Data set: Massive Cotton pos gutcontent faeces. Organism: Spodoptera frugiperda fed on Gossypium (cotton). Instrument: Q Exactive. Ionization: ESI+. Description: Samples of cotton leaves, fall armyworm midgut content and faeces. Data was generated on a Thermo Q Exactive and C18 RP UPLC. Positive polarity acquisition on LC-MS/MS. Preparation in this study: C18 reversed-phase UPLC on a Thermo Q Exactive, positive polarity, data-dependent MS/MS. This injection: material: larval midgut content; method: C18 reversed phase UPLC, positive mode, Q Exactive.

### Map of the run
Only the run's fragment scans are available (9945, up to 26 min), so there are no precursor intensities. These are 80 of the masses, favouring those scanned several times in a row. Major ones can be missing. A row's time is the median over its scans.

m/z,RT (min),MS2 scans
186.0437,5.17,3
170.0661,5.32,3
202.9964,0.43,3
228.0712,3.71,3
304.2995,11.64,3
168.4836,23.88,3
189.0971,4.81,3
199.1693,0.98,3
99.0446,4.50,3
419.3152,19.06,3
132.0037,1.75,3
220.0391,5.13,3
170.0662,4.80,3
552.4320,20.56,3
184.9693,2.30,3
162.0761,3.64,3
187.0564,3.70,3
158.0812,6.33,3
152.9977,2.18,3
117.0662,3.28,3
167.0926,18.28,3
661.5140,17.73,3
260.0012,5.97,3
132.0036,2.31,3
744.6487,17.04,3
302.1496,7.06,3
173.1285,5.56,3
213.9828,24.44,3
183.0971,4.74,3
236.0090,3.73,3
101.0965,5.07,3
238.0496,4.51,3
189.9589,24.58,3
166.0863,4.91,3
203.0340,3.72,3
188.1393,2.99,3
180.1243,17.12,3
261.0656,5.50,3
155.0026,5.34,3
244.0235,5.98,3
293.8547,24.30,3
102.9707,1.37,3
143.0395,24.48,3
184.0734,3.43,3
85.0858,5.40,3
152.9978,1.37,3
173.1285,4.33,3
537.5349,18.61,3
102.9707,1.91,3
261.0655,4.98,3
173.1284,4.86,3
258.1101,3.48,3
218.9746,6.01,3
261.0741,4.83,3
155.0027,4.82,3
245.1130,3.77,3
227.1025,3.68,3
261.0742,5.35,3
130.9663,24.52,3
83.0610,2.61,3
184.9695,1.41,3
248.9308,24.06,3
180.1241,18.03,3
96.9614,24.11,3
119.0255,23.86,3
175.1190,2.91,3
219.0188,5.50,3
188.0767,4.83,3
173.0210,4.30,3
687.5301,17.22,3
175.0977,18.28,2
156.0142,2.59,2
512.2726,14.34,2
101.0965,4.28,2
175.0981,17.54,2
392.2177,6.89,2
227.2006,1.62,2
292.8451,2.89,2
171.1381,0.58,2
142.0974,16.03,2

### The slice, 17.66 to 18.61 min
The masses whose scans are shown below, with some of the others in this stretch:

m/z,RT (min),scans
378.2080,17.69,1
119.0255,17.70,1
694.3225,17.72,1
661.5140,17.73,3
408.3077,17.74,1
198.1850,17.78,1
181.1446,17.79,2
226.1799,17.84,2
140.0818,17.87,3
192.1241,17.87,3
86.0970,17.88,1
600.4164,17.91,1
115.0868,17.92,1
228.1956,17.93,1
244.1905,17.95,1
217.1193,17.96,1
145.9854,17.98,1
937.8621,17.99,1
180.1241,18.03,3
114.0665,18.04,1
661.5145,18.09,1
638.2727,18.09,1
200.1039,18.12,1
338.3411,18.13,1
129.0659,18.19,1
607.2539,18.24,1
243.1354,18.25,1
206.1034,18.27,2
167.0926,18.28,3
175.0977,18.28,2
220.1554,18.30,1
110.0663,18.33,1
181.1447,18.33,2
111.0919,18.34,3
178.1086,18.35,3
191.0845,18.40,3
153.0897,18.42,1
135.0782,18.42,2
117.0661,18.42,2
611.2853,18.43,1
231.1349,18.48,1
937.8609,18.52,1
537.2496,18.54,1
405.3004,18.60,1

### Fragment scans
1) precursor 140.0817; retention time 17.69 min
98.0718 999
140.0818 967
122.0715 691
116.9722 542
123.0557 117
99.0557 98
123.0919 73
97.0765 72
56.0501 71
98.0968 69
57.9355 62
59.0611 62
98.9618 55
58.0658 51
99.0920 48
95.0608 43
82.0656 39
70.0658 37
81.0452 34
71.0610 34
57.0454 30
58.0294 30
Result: Likely formula C6H9N3O ([M+H]+, ion C6H10N3O+). Class: Organonitrogen compounds.
Peaks: 56.0501 C3H6N+ (loss of C3H4N2O); 58.0658 C3H8N+ (loss of C3H2N2O); 59.0611 C2H7N2+ (loss of C4H3NO); 95.0608 C5H7N2+ (loss of CH3NO); 97.0765 C5H9N2+ (loss of HNCO); 98.0718 C4H8N3+ (loss of C2H2O); 99.0557 C4H7N2O+ (loss of C2H3N); 122.0715 C6H8N3+ (loss of H2O); 123.0557 C6H7N2O+ (loss of NH3); 140.0818 C6H10N3O+ (precursor)

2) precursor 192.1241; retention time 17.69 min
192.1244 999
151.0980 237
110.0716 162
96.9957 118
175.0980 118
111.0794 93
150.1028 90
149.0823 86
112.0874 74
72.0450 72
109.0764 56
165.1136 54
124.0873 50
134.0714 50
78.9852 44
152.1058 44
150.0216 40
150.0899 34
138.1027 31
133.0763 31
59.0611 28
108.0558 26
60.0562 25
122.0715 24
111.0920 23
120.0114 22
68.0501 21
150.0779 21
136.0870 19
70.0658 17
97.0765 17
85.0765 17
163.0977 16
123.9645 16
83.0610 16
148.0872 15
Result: Composition C9H14N5+; not identified further.
Peaks: 59.0611 C2H7N2+ (loss of C7H7N3); 68.0501 C4H6N+ (loss of C5H8N4); 70.0658 C4H8N+ (loss of C5H6N4); 83.0610 C4H7N2+ (loss of C5H7N3); 85.0765 C4H9N2+ (loss of C5H5N3); 97.0765 C5H9N2+ (loss of C4H5N3); 108.0558 C5H6N3+ (loss of C4H8N2); 109.0764 C6H9N2+ (loss of C3H5N3); 110.0716 C5H8N3+ (loss of C4H6N2); 111.0920 C6H11N2+ (loss of C3H3N3); 112.0874 C5H10N3+ (loss of C4H4N2); 122.0715 C6H8N3+ (loss of C3H6N2); 124.0873 C6H10N3+ (loss of C3H4N2); 133.0763 C8H9N2+ (loss of CH5N3); 134.0714 C7H8N3+ (loss of C2H6N2); 136.0870 C7H10N3+ (loss of C2H4N2); 138.1027 C7H12N3+ (loss of C2H2N2); 148.0872 C8H10N3+ (loss of CH4N2); 149.0823 C7H9N4+ (loss of C2H5N); 150.0779 C6H8N5+ (loss of C3H6); 150.0899 C7H10N4+•; 150.1028 C8H12N3+ (loss of CH2N2); 151.0980 C7H11N4+ (loss of C2H3N); 152.1058 C7H12N4+•; 163.0977 C8H11N4+ (loss of CH3N); 165.1136 C8H13N4+ (loss of HCN); 175.0980 C9H11N4+ (loss of NH3); 192.1244 C9H14N5+ (precursor)

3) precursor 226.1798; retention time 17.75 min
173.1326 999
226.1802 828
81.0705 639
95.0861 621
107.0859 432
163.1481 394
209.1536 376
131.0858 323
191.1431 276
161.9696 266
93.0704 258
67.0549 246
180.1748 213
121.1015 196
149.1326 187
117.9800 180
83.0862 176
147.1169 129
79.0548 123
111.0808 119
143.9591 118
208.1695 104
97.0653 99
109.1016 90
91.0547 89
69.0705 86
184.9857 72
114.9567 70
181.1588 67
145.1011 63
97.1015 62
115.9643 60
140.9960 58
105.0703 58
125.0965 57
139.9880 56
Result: Composition C13H24NO2+; not identified further.
Peaks: 67.0549 C5H7+ (loss of C8H17NO2); 69.0705 C5H9+ (loss of C8H15NO2); 79.0548 C6H7+ (loss of C7H17NO2); 81.0705 C6H9+ (loss of C7H15NO2); 83.0862 C6H11+ (loss of C7H13NO2); 91.0547 C7H7+; 93.0704 C7H9+ (loss of C6H15NO2); 95.0861 C7H11+ (loss of C6H13NO2); 97.0653 C6H9O+ (loss of C7H15NO); 97.1015 C7H13+ (loss of C6H11NO2); 105.0703 C8H9+; 107.0859 C8H11+ (loss of C5H13NO2); 109.1016 C8H13+ (loss of C5H11NO2); 111.0808 C7H11O+ (loss of C6H13NO); 121.1015 C9H13+ (loss of C4H11NO2); 125.0965 C8H13O+ (loss of C5H11NO); 131.0858 C10H11+; 145.1011 C11H13+; 147.1169 C11H15+; 149.1326 C11H17+ (loss of C2H7NO2); 163.1481 C12H19+ (loss of CH5NO2); 173.1326 C13H17+ (loss of 2 H2O + NH3); 180.1748 C12H22N+ (loss of CH2O2); 181.1588 C12H21O+ (loss of CH3NO); 191.1431 C13H19O+ (loss of H2O + NH3); 208.1695 C13H22NO+ (loss of H2O); 209.1536 C13H21O2+ (loss of NH3); 226.1802 C13H24NO2+ (precursor)

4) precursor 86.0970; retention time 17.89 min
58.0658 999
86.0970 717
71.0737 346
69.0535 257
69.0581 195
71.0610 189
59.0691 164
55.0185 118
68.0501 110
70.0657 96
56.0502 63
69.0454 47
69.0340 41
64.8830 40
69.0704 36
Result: Likely formula C5H11N ([M+H]+, ion C5H12N+).
Peaks: 56.0502 C3H6N+ (loss of C2H6); 58.0658 C3H8N+ (loss of C2H4); 70.0657 C4H8N+ (loss of CH4); 86.0970 C5H12N+ (precursor)

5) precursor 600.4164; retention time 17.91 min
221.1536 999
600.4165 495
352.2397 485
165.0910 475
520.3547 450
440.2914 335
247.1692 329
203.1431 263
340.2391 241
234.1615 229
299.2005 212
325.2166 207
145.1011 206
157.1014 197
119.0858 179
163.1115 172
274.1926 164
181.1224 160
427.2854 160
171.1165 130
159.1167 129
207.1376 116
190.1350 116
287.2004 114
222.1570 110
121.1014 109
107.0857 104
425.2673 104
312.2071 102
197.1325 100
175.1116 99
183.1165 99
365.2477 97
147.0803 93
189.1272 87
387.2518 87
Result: By mass alone: 171.1165 C13H15+, 159.1167 C12H15+, 157.1014 C12H13+, 145.1011 C11H13+, 121.1014 C9H13+, 119.0858 C9H11+, 107.0857 C8H11+. Ranked ion formulas (unconfirmed): C36H59NO4P+ 0.14. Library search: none.

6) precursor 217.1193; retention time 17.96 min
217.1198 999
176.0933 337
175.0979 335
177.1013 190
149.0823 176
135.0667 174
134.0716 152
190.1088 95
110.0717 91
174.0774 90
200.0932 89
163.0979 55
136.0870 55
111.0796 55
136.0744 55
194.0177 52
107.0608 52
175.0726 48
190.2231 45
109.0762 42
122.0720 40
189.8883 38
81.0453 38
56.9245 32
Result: Best ion formula, uncertain: C10H13N6+.
Peaks: 81.0453 C4H5N2+ (loss of C6H8N4); 107.0608 C6H7N2+ (loss of C4H6N4); 109.0762 C6H9N2+ (loss of C4H4N4); 110.0717 C5H8N3+ (loss of C5H5N3); 122.0720 C6H8N3+ (loss of C4H5N3); 134.0716 C7H8N3+ (loss of C3H5N3); 135.0667 C6H7N4+ (loss of C4H6N2); 136.0744 C6H8N4+•; 136.0870 C7H10N3+ (loss of C3H3N3); 149.0823 C7H9N4+ (loss of C3H4N2); 163.0979 C8H11N4+ (loss of C2H2N2); 174.0774 C8H8N5+ (loss of C2H5N); 175.0726 C7H7N6+ (loss of C3H6); 175.0979 C9H11N4+ (loss of CH2N2); 176.0933 C8H10N5+ (loss of C2H3N); 177.1013 C8H11N5+•; 190.1088 C9H12N5+ (loss of HCN); 200.0932 C10H10N5+ (loss of NH3); 217.1198 C10H13N6+ (precursor)

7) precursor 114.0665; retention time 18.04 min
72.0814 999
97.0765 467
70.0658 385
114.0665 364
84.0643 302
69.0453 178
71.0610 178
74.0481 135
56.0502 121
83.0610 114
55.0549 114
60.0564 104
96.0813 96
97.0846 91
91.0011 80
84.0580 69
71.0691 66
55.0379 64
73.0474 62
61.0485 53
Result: Best ion formula, uncertain: C4H8N3O+. Possibly formed in the source.

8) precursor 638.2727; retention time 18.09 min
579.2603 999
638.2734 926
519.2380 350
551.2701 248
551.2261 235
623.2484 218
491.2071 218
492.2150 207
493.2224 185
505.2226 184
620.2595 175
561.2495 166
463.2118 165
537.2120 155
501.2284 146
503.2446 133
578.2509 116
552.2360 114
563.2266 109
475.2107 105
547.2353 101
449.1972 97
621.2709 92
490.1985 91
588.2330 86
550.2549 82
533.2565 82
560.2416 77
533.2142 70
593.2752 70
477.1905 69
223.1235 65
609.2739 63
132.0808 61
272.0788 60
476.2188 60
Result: Mass differences fit C6H10O4 to 492.2150. By mass alone: 132.0808 C9H10N+. Formula: undetermined. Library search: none.

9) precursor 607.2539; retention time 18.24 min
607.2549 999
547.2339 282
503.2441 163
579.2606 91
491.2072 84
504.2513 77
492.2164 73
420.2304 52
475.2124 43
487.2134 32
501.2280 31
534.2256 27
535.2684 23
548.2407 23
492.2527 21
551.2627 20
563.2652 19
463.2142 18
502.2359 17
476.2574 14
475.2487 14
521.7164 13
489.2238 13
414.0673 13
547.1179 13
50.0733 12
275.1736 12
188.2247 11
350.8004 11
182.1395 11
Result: Mass differences fit CO to 579.2606, C2H4O2 to 547.2339, C5H8O4 to 475.2124. Ranked ion formulas (unconfirmed): C34H39O10+ 0.66. The first would be C34H38O10 as [M+H]+. Under C34H39O10+: fragments: 579.2606 C33H39O9+, 563.2652 C33H39O8+, 547.2339 C32H35O8+, 535.2684 C32H39O7+, 503.2441 C31H35O6+, 501.2280 C31H33O6+, 491.2072 C29H31O7+, 487.2134 C30H31O6+, 475.2487 C30H35O5+, 475.2124 C29H31O6+, 463.2142 C28H31O6+. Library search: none.

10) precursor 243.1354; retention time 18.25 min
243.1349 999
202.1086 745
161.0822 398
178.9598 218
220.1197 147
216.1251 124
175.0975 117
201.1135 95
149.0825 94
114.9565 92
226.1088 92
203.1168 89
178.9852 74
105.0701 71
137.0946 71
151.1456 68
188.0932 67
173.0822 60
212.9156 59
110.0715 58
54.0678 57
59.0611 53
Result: Best ion formula, uncertain: C12H15N6+.
Peaks: 59.0611 C2H7N2+ (loss of C10H8N4); 105.0701 C8H9+ (loss of C4H6N6); 110.0715 C5H8N3+ (loss of C7H7N3); 149.0825 C7H9N4+ (loss of C5H6N2); 161.0822 C8H9N4+ (loss of C4H6N2); 173.0822 C9H9N4+ (loss of C3H6N2); 175.0975 C9H11N4+ (loss of C3H4N2); 188.0932 C9H10N5+ (loss of C3H5N); 201.1135 C11H13N4+ (loss of CH2N2); 202.1086 C10H12N5+ (loss of C2H3N); 203.1168 C10H13N5+•; 216.1251 C11H14N5+ (loss of HCN); 226.1088 C12H12N5+ (loss of NH3); 243.1349 C12H15N6+ (precursor)

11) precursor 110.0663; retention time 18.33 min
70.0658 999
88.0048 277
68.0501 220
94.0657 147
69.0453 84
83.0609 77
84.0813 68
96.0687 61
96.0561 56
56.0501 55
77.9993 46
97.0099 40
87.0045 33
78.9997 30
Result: Formula: undetermined. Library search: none.

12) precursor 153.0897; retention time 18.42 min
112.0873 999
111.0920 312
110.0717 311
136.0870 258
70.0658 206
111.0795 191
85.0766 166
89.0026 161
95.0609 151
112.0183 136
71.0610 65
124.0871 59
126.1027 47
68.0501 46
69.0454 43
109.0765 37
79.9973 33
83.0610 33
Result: Mass differences fit C2H2O to 111.0795. By mass alone: 136.0870 C7H10N3+, 124.0871 C6H10N3+, 112.0873 C5H10N3+, 111.0920 C6H11N2+, 110.0717 C5H8N3+, 95.0609 C5H7N2+, 85.0766 C4H9N2+. Often a marker: 110.0717 (histidine immonium); isomers are possible. Formula: undetermined. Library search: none.

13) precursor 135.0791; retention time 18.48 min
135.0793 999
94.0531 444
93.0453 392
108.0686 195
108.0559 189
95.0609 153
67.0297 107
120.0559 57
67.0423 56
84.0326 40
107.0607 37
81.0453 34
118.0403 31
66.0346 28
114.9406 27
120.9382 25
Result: Mass differences fit HCN to 108.0686. By mass alone: 120.0559 C6H6N3+, 108.0559 C5H6N3+, 107.0607 C6H7N2+, 95.0609 C5H7N2+, 93.0453 C5H5N2+, 81.0453 C4H5N2+, 67.0297 C3H3N2+, 66.0346 C4H4N+. Formula: undetermined. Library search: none.

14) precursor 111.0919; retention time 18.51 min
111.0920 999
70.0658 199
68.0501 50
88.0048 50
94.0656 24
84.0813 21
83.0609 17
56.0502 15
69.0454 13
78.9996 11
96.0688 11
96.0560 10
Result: Composition C6H11N2+; not identified further.
Peaks: 56.0502 C3H6N+ (loss of C3H5N); 68.0501 C4H6N+ (loss of C2H5N); 69.0454 C3H5N2+ (loss of C3H6); 70.0658 C4H8N+ (loss of C2H3N); 83.0609 C4H7N2+ (loss of C2H4); 84.0813 C5H10N+ (loss of HCN); 94.0656 C6H8N+ (loss of NH3); 111.0920 C6H11N2+ (precursor)

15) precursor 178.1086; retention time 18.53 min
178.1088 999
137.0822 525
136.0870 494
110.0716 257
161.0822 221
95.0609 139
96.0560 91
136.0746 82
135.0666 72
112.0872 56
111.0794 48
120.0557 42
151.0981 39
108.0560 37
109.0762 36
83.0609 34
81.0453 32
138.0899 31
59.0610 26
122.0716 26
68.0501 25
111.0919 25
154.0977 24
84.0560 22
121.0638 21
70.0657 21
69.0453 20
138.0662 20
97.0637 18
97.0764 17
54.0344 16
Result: Composition C8H12N5+; not identified further.
Peaks: 59.0610 C2H7N2+ (loss of C6H5N3); 68.0501 C4H6N+ (loss of C4H6N4); 81.0453 C4H5N2+ (loss of C4H7N3); 83.0609 C4H7N2+ (loss of C4H5N3); 84.0560 C3H6N3+ (loss of C5H6N2); 95.0609 C5H7N2+ (loss of C3H5N3); 96.0560 C4H6N3+ (loss of C4H6N2); 108.0560 C5H6N3+ (loss of C3H6N2); 109.0762 C6H9N2+ (loss of C2H3N3); 110.0716 C5H8N3+ (loss of C3H4N2); 111.0919 C6H11N2+ (loss of C2HN3); 112.0872 C5H10N3+ (loss of C3H2N2); 120.0557 C6H6N3+ (loss of C2H6N2); 122.0716 C6H8N3+ (loss of C2H4N2); 135.0666 C6H7N4+ (loss of C2H5N); 136.0746 C6H8N4+•; 136.0870 C7H10N3+ (loss of CH2N2); 137.0822 C6H9N4+ (loss of C2H3N); 151.0981 C7H11N4+ (loss of HCN); 161.0822 C8H9N4+ (loss of NH3); 178.1088 C8H12N5+ (precursor)

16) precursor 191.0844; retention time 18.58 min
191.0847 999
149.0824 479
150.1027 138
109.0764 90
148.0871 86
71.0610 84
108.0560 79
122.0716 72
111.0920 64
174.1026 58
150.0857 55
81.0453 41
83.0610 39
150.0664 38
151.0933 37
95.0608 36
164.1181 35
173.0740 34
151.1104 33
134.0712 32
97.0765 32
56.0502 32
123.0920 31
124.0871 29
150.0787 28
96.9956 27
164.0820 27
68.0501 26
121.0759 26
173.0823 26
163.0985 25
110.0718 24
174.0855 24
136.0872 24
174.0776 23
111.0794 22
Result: By mass alone: 111.0920 C6H11N2+, 97.0765 C5H9N2+, 83.0610 C4H7N2+, 71.0610 C3H7N2+, 68.0501 C4H6N+, 56.0502 C3H6N+. Formula: undetermined. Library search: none.

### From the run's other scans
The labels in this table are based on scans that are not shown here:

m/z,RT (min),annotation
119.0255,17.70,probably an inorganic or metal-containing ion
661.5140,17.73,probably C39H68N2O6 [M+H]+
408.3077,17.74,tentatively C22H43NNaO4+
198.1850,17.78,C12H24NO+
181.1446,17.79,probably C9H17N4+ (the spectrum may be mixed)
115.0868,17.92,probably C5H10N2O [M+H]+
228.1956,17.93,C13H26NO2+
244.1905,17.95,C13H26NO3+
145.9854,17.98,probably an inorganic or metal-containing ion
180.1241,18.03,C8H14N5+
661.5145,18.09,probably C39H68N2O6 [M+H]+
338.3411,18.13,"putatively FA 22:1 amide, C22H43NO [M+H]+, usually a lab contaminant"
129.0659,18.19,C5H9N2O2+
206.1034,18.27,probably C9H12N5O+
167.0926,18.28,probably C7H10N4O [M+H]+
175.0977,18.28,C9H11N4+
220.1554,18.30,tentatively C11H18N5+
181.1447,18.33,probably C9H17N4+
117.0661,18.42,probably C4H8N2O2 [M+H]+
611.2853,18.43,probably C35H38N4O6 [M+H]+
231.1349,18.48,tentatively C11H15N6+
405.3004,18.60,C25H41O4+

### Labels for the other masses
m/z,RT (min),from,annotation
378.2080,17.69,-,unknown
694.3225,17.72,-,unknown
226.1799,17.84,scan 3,C13H24NO2+
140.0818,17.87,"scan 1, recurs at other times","probably C6H9N3O [M+H]+ (perhaps background, or a peak's tail)"
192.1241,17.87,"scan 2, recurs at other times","C9H14N5+ (perhaps background, or a peak's tail)"
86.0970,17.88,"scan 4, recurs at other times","probably C5H11N [M+H]+ (perhaps background, or a peak's tail)"
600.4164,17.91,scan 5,unknown
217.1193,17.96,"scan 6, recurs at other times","tentatively C10H13N6+ (perhaps background, or a peak's tail)"
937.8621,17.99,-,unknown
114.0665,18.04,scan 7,tentatively C4H8N3O+
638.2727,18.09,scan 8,unknown
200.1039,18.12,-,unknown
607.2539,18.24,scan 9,unknown
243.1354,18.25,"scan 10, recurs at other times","tentatively C12H15N6+ (perhaps background, or a peak's tail)"
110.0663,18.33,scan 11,unknown
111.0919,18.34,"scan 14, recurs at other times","C6H11N2+ (perhaps background, or a peak's tail)"
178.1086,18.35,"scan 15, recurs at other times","C8H12N5+ (perhaps background, or a peak's tail)"
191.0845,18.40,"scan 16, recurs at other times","unknown (perhaps background, or a peak's tail)"
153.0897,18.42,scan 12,unknown
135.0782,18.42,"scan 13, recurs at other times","unknown (perhaps background, or a peak's tail)"
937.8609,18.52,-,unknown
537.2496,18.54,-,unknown